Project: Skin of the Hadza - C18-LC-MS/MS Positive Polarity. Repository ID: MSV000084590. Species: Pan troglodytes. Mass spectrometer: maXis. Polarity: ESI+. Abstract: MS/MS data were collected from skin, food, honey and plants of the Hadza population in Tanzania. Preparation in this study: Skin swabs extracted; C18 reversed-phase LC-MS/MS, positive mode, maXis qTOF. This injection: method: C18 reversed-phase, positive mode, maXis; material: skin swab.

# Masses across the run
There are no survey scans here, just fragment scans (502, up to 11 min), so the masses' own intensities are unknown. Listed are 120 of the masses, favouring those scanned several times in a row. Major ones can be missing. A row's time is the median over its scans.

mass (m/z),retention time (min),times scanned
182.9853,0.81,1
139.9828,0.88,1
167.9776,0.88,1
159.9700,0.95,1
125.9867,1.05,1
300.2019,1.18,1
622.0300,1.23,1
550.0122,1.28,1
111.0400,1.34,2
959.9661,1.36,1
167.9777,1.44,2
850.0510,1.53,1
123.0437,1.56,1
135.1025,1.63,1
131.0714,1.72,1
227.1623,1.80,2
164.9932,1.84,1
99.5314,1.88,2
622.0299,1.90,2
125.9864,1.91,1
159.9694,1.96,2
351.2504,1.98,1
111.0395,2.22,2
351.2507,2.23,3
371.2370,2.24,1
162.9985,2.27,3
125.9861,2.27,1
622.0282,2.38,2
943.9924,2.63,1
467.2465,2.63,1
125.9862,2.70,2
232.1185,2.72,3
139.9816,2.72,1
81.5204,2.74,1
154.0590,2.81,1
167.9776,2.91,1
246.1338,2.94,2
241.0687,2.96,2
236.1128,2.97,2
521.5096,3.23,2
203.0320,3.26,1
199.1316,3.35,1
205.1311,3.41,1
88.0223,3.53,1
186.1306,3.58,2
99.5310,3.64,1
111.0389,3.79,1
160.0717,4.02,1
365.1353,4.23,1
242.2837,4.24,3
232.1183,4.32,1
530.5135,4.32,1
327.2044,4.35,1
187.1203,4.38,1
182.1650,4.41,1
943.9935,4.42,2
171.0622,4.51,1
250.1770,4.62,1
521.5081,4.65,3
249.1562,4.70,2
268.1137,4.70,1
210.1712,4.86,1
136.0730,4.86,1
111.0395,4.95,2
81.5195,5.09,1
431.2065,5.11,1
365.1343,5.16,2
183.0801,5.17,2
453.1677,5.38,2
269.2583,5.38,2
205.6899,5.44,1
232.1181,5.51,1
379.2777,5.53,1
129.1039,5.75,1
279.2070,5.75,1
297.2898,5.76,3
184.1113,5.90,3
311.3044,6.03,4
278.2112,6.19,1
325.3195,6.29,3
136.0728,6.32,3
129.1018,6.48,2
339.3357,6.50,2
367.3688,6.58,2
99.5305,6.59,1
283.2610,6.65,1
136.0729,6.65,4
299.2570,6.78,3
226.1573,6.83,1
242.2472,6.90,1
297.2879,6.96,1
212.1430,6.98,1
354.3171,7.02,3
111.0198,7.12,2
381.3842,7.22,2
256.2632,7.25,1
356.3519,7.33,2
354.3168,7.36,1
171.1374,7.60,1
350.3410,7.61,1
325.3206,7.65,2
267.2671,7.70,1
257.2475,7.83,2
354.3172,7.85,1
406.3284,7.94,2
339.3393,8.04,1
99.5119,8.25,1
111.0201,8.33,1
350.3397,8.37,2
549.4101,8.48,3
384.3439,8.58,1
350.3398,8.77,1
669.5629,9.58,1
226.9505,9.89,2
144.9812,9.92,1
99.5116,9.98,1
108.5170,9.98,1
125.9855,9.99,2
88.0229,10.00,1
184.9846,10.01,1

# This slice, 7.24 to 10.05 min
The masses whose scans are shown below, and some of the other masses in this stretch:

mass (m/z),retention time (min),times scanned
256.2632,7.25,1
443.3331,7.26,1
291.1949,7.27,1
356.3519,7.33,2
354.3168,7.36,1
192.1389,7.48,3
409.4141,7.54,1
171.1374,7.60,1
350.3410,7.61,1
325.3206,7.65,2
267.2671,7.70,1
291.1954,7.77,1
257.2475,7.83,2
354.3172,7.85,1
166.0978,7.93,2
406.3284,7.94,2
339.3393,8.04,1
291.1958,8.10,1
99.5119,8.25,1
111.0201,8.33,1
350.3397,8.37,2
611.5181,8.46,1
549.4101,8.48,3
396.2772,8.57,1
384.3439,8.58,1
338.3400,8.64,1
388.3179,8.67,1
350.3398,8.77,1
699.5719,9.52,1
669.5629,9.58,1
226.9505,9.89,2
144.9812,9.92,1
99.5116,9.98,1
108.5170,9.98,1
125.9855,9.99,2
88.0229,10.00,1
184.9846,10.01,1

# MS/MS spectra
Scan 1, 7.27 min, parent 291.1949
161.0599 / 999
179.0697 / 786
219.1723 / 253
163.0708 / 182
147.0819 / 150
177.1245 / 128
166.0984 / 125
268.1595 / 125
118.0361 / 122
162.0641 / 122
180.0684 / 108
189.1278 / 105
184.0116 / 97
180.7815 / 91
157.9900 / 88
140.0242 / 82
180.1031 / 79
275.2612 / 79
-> Tentatively Octinoxate, CCCCC(CC)COC(=O)C=Cc1ccc(OC)cc1 or a related isomer (C18H26O3, [M+H]+). Confidence 0.67. Likely class: Cinnamic acids and derivatives.
Ranked candidates for C18H26O3 [M+H]+:
0.44 Octinoxate, CCCCC(CC)COC(=O)C=Cc1ccc(OC)cc1
0.09 octyl 3-(4-methoxyphenyl)prop-2-enoate, CCCCCCCCOC(=O)C=Cc1ccc(OC)cc1
0.47 none of these

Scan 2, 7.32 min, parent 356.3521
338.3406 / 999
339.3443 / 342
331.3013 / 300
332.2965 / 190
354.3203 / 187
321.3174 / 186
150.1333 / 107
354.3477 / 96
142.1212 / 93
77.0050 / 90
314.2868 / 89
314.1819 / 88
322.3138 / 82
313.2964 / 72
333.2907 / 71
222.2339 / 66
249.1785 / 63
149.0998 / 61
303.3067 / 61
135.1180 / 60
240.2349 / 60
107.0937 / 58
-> Precursor loses H2O to 338.3406. Best ion formula, uncertain: C22H46NO2+. Confidence 0.83.

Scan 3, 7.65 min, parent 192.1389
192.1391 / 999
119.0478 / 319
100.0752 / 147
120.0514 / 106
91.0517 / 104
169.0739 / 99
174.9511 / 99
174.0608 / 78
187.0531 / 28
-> The ion is C12H18NO+. A better scan would help confirm this.

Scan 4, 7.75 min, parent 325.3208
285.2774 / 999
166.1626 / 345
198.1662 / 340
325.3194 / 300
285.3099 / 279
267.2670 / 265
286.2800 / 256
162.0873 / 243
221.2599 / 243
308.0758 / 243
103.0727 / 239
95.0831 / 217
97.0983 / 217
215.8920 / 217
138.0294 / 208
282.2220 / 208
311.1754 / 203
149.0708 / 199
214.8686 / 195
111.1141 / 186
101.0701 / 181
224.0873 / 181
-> By mass alone: 101.0701 C4H9N2O+.

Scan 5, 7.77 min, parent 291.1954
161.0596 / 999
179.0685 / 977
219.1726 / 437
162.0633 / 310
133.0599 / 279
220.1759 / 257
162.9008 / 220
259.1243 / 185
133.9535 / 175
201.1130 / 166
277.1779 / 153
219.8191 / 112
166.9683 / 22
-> Best ion formula, uncertain: C18H27O3+. This spectrum alone may not be enough to confirm it.

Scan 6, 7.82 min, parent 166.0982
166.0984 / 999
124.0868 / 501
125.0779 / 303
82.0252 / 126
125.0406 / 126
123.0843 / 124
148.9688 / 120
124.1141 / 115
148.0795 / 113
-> Precursor loses C2H2O to 124.0868. Best ion formula, uncertain: C8H12N3O+. A better scan would help confirm this.

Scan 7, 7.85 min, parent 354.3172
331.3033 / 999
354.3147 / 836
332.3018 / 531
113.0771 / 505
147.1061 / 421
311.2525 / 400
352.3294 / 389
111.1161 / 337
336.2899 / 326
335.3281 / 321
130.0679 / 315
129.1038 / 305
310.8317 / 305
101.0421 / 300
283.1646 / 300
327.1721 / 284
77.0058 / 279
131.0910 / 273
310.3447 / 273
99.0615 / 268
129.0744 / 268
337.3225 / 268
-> By mass alone: 129.1038 C6H13N2O+, 111.1161 C8H15+.

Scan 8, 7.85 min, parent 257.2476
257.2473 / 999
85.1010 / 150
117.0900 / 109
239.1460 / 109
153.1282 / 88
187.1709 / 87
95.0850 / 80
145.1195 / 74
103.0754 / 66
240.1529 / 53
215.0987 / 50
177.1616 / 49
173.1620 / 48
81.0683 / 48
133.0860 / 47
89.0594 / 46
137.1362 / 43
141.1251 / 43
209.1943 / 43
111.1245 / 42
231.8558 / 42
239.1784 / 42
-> The ion is C16H33O2+.

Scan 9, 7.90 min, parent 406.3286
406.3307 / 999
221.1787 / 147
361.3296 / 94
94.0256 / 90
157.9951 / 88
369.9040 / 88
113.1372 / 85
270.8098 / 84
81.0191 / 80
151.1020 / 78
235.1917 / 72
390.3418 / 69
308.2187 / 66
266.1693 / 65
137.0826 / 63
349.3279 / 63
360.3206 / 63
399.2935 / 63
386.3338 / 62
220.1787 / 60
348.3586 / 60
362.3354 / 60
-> Precursor loses CH2O2 to 360.3206. Best ion formula, uncertain: C23H45NNaO3+. This ion alone may not settle the call.

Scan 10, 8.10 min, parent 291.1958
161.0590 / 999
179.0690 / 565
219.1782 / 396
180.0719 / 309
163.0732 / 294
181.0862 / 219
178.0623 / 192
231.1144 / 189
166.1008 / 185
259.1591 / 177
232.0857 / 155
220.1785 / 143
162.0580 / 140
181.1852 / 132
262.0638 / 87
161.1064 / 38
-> Tentatively Octinoxate, CCCCC(CC)COC(=O)C=Cc1ccc(OC)cc1 or a related isomer (C18H26O3, [M+H]+).

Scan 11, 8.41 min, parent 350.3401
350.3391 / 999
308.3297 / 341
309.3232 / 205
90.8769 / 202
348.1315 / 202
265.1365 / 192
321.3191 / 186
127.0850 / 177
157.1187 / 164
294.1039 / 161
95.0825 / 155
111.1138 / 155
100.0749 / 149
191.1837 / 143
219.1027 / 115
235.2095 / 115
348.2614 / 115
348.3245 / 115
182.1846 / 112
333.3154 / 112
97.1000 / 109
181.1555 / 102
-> Precursor loses NH3 to 333.3154, C2H2O to 308.3297.

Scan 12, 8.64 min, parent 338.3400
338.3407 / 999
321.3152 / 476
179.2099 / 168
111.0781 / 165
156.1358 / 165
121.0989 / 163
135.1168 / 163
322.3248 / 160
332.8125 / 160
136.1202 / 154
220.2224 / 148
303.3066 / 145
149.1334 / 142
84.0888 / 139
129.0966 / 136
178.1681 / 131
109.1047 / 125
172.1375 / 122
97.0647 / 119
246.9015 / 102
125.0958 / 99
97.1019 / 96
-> Precursor loses NH3 to 321.3152. Best ion formula, uncertain: C22H44NO+. A better scan would help confirm this.

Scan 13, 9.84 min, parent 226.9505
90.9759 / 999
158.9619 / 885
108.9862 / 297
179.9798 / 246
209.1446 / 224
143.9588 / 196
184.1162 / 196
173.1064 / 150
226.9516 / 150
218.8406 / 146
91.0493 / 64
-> Reads as salt cluster ion. A better scan would help confirm this. Confidence 0.92.

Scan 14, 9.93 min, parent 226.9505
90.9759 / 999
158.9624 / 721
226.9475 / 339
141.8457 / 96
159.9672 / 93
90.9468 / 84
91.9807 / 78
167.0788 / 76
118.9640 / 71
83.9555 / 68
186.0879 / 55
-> Reads as salt cluster ion. Confidence 0.80.

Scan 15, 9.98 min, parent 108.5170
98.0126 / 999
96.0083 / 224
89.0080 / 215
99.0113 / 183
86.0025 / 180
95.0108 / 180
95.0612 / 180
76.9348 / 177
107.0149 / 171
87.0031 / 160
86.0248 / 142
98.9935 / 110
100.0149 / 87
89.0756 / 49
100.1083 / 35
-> Unassigned.

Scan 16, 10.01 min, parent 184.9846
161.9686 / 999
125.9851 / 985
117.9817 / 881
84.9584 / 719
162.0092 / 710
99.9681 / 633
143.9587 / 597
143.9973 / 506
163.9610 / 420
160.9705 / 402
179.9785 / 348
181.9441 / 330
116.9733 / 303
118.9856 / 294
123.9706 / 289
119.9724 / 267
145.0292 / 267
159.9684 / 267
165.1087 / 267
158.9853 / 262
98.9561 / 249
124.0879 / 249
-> Reads as inorganic or metal-containing ion. A better scan would help confirm this. Confidence 0.77.

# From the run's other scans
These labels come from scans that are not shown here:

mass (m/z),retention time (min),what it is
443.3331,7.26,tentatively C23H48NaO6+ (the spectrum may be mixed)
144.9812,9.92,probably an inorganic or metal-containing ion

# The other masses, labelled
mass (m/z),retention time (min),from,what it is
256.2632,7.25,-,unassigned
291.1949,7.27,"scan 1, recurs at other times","tentatively Octinoxate or an isomer, C18H26O3 [M+H]+, usually a lab contaminant (perhaps background, or a peak's tail)"
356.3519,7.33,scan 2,tentatively C22H46NO2+
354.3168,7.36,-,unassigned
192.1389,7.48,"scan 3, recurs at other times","probably C12H18NO+ (perhaps background, or a peak's tail)"
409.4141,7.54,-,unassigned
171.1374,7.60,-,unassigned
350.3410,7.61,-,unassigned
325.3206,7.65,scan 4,unassigned
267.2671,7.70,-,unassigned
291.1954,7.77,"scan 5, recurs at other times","tentatively C18H27O3+ (perhaps background, or a peak's tail)"
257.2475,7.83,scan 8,probably C16H33O2+
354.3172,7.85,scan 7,unassigned
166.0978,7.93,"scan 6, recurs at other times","tentatively C8H12N3O+ (perhaps background, or a peak's tail)"
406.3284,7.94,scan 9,tentatively C23H45NNaO3+
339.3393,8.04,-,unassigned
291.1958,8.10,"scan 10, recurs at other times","tentatively Octinoxate or an isomer, C18H26O3 [M+H]+, usually a lab contaminant (perhaps background, or a peak's tail)"
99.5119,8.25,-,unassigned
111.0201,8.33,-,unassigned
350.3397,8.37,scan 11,unassigned
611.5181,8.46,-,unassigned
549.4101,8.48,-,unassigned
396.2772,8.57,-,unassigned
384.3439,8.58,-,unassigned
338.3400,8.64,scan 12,tentatively C22H44NO+
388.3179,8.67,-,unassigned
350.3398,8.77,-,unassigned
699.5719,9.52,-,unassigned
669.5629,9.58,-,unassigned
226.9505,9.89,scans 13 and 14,probably a salt cluster ion
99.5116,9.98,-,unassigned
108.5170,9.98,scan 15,unassigned
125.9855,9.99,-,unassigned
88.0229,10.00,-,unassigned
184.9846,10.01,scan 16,probably an inorganic or metal-containing ion